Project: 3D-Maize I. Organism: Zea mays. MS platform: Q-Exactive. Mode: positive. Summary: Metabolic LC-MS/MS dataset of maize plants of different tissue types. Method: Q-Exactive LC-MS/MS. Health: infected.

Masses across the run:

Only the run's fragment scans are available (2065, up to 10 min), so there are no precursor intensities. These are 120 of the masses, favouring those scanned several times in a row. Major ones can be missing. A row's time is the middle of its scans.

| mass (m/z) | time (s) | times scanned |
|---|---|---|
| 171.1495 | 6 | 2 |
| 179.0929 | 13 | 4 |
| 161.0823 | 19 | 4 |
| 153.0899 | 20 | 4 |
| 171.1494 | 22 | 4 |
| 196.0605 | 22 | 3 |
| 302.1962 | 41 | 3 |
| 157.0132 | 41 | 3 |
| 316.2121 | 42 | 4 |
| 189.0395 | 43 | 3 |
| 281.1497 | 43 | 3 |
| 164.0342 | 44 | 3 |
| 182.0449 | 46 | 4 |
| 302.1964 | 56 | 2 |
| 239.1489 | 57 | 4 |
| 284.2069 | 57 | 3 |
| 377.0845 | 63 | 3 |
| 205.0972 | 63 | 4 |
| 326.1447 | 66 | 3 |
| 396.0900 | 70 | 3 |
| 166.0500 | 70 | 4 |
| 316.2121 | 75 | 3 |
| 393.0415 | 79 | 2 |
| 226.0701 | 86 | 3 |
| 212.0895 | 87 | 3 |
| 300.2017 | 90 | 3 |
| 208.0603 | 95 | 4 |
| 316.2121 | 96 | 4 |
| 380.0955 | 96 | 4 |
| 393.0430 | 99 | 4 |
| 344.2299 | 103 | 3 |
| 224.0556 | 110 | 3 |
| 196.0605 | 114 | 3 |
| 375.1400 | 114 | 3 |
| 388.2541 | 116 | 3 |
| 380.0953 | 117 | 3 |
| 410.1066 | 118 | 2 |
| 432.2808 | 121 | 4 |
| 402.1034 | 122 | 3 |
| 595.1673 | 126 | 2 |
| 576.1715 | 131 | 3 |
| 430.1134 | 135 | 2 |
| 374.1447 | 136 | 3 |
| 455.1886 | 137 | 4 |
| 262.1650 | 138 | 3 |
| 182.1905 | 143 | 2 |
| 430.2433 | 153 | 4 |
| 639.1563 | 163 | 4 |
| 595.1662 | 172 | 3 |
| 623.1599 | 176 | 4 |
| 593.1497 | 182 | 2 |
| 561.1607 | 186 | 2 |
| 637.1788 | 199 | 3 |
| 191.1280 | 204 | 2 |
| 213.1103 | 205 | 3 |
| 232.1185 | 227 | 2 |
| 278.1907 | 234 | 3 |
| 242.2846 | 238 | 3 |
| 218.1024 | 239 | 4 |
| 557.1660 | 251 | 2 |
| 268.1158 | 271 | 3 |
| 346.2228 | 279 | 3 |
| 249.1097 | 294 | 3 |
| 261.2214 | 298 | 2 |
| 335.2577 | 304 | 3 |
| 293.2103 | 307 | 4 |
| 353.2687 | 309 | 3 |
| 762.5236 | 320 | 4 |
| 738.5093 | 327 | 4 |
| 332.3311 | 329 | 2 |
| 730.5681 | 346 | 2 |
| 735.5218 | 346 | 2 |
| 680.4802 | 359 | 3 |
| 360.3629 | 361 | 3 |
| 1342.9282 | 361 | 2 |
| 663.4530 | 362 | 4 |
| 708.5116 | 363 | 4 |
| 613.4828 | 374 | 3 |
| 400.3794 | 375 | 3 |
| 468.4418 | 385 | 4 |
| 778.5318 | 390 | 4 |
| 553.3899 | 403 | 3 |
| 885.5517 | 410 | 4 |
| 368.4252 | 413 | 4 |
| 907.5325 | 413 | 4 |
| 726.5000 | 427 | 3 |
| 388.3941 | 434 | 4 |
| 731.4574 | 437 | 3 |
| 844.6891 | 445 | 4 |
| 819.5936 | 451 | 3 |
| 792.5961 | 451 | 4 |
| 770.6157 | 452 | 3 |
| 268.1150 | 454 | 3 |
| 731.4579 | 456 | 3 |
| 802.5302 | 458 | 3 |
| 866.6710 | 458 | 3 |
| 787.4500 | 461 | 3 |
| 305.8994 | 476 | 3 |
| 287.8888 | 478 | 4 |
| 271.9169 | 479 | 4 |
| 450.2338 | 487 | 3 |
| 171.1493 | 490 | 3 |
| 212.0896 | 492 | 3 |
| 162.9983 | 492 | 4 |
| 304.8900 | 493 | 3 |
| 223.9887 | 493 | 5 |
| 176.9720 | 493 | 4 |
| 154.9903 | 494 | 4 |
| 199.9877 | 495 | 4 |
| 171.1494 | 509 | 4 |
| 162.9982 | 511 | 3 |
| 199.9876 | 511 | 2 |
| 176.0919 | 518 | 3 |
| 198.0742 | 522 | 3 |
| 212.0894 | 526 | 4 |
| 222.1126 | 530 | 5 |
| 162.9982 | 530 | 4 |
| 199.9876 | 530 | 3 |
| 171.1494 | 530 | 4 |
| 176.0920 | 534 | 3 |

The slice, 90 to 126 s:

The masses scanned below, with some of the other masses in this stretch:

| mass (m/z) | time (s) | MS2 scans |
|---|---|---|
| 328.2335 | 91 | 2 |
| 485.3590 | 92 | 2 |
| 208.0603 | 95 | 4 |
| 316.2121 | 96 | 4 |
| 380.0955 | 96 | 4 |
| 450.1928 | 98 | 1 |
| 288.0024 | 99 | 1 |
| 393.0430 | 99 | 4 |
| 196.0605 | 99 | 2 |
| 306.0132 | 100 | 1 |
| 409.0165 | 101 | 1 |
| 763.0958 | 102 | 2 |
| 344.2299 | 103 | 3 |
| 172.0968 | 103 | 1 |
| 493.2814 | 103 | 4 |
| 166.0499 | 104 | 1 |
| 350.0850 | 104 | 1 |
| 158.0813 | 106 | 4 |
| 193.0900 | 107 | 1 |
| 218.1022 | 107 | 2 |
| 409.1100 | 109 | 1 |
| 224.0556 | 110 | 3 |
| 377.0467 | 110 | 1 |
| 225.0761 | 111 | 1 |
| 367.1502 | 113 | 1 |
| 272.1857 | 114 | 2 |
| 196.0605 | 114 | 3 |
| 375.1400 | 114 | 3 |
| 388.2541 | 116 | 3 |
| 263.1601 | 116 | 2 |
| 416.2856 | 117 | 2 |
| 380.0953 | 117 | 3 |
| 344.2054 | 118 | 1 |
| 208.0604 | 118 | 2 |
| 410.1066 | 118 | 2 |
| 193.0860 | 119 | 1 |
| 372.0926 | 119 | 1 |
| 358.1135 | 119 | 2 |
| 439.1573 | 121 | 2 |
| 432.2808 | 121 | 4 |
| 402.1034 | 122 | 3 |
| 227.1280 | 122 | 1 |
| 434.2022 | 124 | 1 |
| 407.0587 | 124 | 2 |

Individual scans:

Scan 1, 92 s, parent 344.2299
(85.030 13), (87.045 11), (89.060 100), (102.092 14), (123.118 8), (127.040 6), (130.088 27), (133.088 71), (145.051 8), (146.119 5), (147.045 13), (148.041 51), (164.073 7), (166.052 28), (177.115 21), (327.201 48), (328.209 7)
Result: By mass alone: 102.092 C5H12NO+, 89.060 C4H9O2+.

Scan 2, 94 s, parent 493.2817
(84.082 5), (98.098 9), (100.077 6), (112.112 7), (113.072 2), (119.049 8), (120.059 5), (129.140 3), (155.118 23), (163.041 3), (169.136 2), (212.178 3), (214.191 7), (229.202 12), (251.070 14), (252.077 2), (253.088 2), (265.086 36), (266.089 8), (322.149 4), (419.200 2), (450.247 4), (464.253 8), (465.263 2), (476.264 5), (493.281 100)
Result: Ion C28H37N4O4+, likely [M+H]+ of C28H36N4O4; structure open. (p = 0.92).
Annotated peaks:
  m/z 493.281 C28H37N4O4+ precursor
  m/z 464.253 C27H34N3O4+
  m/z 265.086 C17H13O3+
  m/z 252.077 C14H10N3O2+
  m/z 251.070 C16H11O3+
  m/z 229.202 C11H25N4O+
  m/z 214.191 C11H24N3O+
  m/z 155.118 C8H15N2O+
  m/z 129.140 C7H17N2+
  m/z 119.049 C8H7O+
  m/z 112.112 C7H14N+
Ranked candidates for C28H36N4O4 [M+H]+:
  O=C1C2c3cc(ccc3OC2c2ccc(O)cc2)C2CC(O)=NCCCN1CCCCNCCCN2 27%
  O=C1CC2NCCCNCCCCN(CCCN1)C(=O)C=Cc1ccc(O)c(c1)Oc1ccc2cc1 15%
  O=C1CC2NCCCNCCCCN(CCCN1)C(=O)C1c3c(cccc32)OC1c1ccc(O)cc1 14%
  not listed 44%

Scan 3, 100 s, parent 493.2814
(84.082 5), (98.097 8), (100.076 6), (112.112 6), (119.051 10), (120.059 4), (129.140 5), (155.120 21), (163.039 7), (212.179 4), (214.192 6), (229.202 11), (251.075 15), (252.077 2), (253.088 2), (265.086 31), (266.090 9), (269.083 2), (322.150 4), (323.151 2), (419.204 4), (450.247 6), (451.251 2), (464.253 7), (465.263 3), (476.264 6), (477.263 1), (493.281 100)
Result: Tentatively O=C1C2c3cc(ccc3OC2c2ccc(O)cc2)C2CC(O)=NCCCN1CCCCNCCCN2 or a related isomer (C28H36N4O4, [M+H]+). (p = 0.52). Likely class: 2-arylbenzofuran flavonoids.
Annotated peaks:
  m/z 493.281 C28H37N4O4+ precursor
  m/z 464.253 C27H34N3O4+
  m/z 269.083 C17H9N4+
  m/z 265.086 C17H13O3+
  m/z 253.088 C16H13O3+
  m/z 229.202 C11H25N4O+
  m/z 214.192 C11H24N3O+
  m/z 163.039 C9H7O3+
  m/z 112.112 C7H14N+
  m/z 100.076 C5H10NO+
  m/z 98.097 C6H12N+
Ranked candidates for C28H36N4O4 [M+H]+:
  O=C1C2c3cc(ccc3OC2c2ccc(O)cc2)C2CC(O)=NCCCN1CCCCNCCCN2 35%
  O=C1CC2NCCCNCCCCN(CCCN1)C(=O)C=Cc1ccc(O)c(c1)Oc1ccc2cc1 12%
  O=C1CC2NCCCNCCCCN(CCCN1)C(=O)C1c3c(cccc32)OC1c1ccc(O)cc1 11%
  O=C1CC2NCCCCNCCCN(CCCN1)C(=O)C1c3cc2ccc3OC1c1ccc(O)cc1 6%
  not listed 36%

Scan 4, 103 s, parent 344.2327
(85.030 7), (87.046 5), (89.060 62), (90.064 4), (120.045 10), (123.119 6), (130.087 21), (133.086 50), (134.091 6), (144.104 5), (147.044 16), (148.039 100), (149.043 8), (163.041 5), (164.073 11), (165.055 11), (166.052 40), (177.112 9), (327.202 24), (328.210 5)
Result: Ion formula probably C18H31N3NaO2+. (p = 0.65).
Annotated peaks:
  m/z 148.039 C8H6NO2+
  m/z 147.044 C9H7O2+
  m/z 130.087 C6H12NO2+
  m/z 120.045 C7H6NO+

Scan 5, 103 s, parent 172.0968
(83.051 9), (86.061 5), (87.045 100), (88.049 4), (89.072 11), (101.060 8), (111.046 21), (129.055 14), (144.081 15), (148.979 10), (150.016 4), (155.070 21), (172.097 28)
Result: Ion formula probably C8H14NO3+. A better scan would help confirm this. (p = 0.78).
Annotated peaks:
  m/z 172.097 C8H14NO3+ precursor
  m/z 155.070 C8H11O3+
  m/z 129.055 C6H9O3+
  m/z 101.060 C5H9O2+
  m/z 87.045 C4H7O2+

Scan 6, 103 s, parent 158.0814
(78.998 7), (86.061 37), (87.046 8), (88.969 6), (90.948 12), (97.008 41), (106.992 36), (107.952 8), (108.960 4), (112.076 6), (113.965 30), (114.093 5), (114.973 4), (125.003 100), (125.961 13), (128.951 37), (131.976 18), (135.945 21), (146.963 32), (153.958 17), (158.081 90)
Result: Ion formula C7H12NO3+; adduct and structure open. This ion alone may not settle the call. Much of the strong signal is not assigned to this ion.

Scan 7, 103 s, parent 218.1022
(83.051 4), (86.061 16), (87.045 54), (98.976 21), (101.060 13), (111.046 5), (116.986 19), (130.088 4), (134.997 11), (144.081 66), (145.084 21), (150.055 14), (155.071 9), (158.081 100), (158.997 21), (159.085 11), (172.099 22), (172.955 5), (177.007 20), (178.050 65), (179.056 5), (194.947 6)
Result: Ion C9H16NO5+, likely [M+H]+ of C9H15NO5; structure open. Much of the strong signal is not assigned to this ion.

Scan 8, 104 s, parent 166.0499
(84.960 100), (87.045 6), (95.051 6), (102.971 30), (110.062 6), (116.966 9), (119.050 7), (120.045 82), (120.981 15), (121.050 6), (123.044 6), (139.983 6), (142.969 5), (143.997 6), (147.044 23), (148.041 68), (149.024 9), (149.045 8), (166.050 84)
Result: Ion formula probably C8H8NO3+.

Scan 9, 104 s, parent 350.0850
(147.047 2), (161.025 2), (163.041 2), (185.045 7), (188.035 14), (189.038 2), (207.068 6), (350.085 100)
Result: Ion C14H17NNaO8+, likely [M+Na]+ of C14H17NO8; structure open. (p = 0.94).
Annotated peaks:
  m/z 350.085 C14H17NNaO8+ precursor
  m/z 188.035 C10H6NO3+
  m/z 185.045 C8H9O5+
Ranked candidates for C14H17NO8 [M+Na]+:
  HBOA + O-Hex, O=C1Nc2ccccc2OC1OC1OC(CO)C(O)C(O)C1O 28%
  O=C1Oc2ccccc2NC1OC1OC(CO)C(O)C(O)C1O 5%
  not listed 67%

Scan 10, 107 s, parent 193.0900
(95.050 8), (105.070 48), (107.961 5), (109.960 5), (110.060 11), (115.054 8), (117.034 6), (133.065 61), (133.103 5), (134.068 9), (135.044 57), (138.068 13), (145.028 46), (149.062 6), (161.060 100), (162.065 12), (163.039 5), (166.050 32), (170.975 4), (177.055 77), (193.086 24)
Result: No annotation.

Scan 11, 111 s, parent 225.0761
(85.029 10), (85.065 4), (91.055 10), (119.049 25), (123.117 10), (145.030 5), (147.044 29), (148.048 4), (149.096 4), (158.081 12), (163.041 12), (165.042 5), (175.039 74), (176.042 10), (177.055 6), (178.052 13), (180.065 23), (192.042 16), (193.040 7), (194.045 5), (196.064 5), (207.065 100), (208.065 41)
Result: [M+H]+ of C11H12O5, probably Sinapic acid, COc1cc(C=CC(=O)O)cc(OC)c1O. (p = 0.81). Likely class: Cinnamic acids and derivatives.
Annotated peaks:
  m/z 207.065 C11H11O4+
  m/z 192.042 C10H8O4+•
  m/z 177.055 C10H9O3+ feruloyl acylium
  m/z 175.039 C10H7O3+
  m/z 147.044 C9H7O2+ coumaroyl acylium
  m/z 119.049 C8H7O+
  m/z 91.055 C7H7+ benzyl/tropylium
  m/z 85.065 C5H9O+
  m/z 85.029 C4H5O2+
Ranked candidates for C11H12O5 [M+H]+:
  Sinapic acid, COc1cc(C=CC(=O)O)cc(OC)c1O 81%
  not listed 19%

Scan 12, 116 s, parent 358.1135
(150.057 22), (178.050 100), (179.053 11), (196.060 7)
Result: [M+H]+ of C15H19NO9; probably HMBOA + O-Hex, COc1ccc2c(c1)OC(OC1OC(CO)C(O)C(O)C1O)C(=O)N2 or a near isomer. (p = 0.75).
Annotated peaks:
  m/z 196.060 C9H10NO4+
  m/z 178.050 C9H8NO3+

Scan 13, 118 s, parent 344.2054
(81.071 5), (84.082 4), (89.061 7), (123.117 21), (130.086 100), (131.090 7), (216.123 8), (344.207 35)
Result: By mass alone: 123.117 C9H15+. Candidate ion formulas, none certain: C17H30NO6+, score 0.19.

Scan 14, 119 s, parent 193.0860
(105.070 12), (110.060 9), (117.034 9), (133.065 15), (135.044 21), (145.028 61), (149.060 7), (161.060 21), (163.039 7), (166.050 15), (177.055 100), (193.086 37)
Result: Ion formula C11H13O3+; adduct and structure open. (p = 1.00).
Annotated peaks:
  m/z 193.086 C11H13O3+ precursor
  m/z 177.055 C10H9O3+
  m/z 163.039 C9H7O3+
  m/z 161.060 C10H9O2+
  m/z 149.060 C9H9O2+
  m/z 145.028 C9H5O2+
  m/z 135.044 C8H7O2+
  m/z 133.065 C9H9O+
  m/z 117.034 C8H5O+
  m/z 105.070 C8H9+

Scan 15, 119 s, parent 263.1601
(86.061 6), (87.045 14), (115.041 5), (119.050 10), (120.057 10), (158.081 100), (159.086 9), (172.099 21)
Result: Ion formula probably C11H23N2O5+. (p = 0.80).
Annotated peaks:
  m/z 172.099 C11H12N2+•
  m/z 158.081 C7H12NO3+
  m/z 119.050 C8H7O+
  m/z 87.045 C4H7O2+
Ranked candidates:
  NCCOCCOCCNC(=O)CCCC(=O)O as [M+H]+ 6%
  2-(butanoylamino)-5-ethoxy-5-oxopentanoic acid, CCCC(=O)NC(CCC(=O)OCC)C(=O)O as [M+NH4]+ 6%
  not listed 88%

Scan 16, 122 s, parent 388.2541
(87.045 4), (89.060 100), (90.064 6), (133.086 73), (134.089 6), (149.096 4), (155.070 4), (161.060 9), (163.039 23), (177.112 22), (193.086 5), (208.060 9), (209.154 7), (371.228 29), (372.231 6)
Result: [M+NH4]+ of C16H34O9, probably Octaethylene glycol, OCCOCCOCCOCCOCCOCCOCCOCCO. (p = 0.87). Likely class: Organooxygen compounds.
Annotated peaks:
  m/z 371.228 C16H35O9+
  m/z 209.154 C13H21O2+
  m/z 193.086 C11H13O3+
  m/z 177.112 C8H17O4+ from *CCOCCOCCOCCO
  m/z 163.039 C9H7O3+
  m/z 161.060 C10H9O2+
  m/z 155.070 C8H11O3+
  m/z 149.096 C10H13O+
  m/z 133.086 C6H13O3+ from *CCOCCOCCO
  m/z 89.060 C4H9O2+ from *CCOCCO
  m/z 87.045 C4H7O2+
Ranked candidates for C16H34O9 [M+NH4]+:
  Octaethylene glycol, OCCOCCOCCOCCOCCOCCOCCOCCO 87%
  not listed 13%

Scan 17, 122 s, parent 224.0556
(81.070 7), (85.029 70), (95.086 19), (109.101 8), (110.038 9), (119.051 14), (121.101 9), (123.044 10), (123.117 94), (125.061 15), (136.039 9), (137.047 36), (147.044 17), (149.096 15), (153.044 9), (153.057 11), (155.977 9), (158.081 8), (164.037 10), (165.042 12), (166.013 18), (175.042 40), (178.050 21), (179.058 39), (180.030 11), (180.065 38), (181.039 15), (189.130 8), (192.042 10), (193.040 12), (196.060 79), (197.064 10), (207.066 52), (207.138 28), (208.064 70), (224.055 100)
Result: Ion formula C10H10NO5+; adduct and structure open. A better scan would help confirm this.

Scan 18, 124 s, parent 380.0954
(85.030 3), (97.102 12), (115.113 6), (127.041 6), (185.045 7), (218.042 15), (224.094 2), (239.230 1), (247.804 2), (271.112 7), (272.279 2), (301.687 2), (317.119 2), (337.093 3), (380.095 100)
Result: Elutes with scan 12, and together they fit one molecule, C15H19NO9, as [M+H]+ there and [M+Na]+ here. That would make the ion C15H19NNaO9+.

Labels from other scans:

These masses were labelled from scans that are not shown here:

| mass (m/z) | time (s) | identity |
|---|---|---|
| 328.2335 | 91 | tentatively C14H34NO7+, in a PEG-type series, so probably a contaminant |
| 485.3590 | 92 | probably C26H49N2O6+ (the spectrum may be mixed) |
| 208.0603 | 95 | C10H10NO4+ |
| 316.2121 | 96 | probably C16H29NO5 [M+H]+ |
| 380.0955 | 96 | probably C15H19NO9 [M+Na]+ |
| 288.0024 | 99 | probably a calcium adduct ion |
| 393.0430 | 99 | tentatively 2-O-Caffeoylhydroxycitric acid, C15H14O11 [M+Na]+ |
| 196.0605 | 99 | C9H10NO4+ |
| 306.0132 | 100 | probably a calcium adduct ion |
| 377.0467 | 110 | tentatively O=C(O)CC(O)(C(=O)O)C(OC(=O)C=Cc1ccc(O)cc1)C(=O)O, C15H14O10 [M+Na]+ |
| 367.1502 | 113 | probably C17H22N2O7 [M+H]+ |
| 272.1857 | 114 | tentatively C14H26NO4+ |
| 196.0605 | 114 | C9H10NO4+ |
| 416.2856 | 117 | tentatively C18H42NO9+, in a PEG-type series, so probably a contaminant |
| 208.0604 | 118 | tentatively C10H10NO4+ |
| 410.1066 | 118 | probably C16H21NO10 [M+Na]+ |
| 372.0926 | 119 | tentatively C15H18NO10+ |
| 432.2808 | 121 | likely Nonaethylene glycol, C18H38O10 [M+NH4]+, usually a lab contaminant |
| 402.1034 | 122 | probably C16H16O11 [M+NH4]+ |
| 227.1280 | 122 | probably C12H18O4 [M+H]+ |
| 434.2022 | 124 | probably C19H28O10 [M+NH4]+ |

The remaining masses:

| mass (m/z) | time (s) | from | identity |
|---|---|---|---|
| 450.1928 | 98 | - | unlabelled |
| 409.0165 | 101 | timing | probably [M+K]+ of the molecule that gives 393.0430 (tentatively 2-O-Caffeoylhydroxycitric acid) |
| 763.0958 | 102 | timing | probably [2M+Na]+ of the molecule that gives 393.0430 (tentatively 2-O-Caffeoylhydroxycitric acid) |
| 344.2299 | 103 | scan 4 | tentatively C18H31N3NaO2+ |
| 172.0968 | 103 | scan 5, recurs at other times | tentatively C8H14NO3+ (perhaps background, or a peak's tail) |
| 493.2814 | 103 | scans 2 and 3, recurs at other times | tentatively O=C1C2c3cc(ccc3OC2c2ccc(O)cc2)C2CC(O)=NCCCN1CCCCNCCCN2 or an isomer, C28H36N4O4 [M+H]+ (perhaps background, or a peak's tail) |
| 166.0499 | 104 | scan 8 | tentatively C8H8NO3+ |
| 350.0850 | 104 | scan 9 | probably C14H17NO8 [M+Na]+ |
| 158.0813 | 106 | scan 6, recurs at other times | probably C7H12NO3+ (the spectrum may be mixed) (perhaps background, or a peak's tail) |
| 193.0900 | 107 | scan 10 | unlabelled |
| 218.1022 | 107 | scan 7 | probably C9H15NO5 [M+H]+ (the spectrum may be mixed) |
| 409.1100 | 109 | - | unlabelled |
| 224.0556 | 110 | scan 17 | probably C10H10NO5+ |
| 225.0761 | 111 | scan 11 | likely Sinapic acid, C11H12O5 [M+H]+ |
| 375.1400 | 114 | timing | probably [M+NH4]+ of the molecule that gives 358.1135 (likely HMBOA + O-Hex or an isomer) |
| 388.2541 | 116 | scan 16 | likely Octaethylene glycol, C16H34O9 [M+NH4]+, usually a lab contaminant |
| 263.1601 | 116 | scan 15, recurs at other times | tentatively C11H23N2O5+ (perhaps background, or a peak's tail) |
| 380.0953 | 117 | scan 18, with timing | probably [M+Na]+ of the molecule that gives 358.1135 (likely HMBOA + O-Hex or an isomer) |
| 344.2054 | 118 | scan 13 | unlabelled |
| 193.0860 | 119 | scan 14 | C11H13O3+ |
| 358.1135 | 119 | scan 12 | likely HMBOA + O-Hex or an isomer, C15H19NO9 [M+H]+ |
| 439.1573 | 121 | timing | probably [M+Na]+ of the molecule that gives 434.2022 (C19H28O10) |
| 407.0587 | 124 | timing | probably [M+Na]+ of the molecule that gives 402.1034 (C16H16O11) |

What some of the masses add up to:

- At 99 s, 3 masses probably come from one molecule, tentatively 2-O-Caffeoylhydroxycitric acid (C15H14O11): 393.0430 [M+Na]+, 409.0165 [M+K]+ and 763.0958 [2M+Na]+.
- At 119 s, 3 masses probably come from one molecule, likely HMBOA + O-Hex or an isomer (C15H19NO9): 358.1135 [M+H]+, 380.0953 [M+Na]+ and 375.1400 [M+NH4]+.
- At 122 s, 2 masses probably come from one molecule, C16H16O11: 402.1034 [M+NH4]+ and 407.0587 [M+Na]+.
- At 124 s, 2 masses probably come from one molecule, C19H28O10: 434.2022 [M+NH4]+ and 439.1573 [M+Na]+.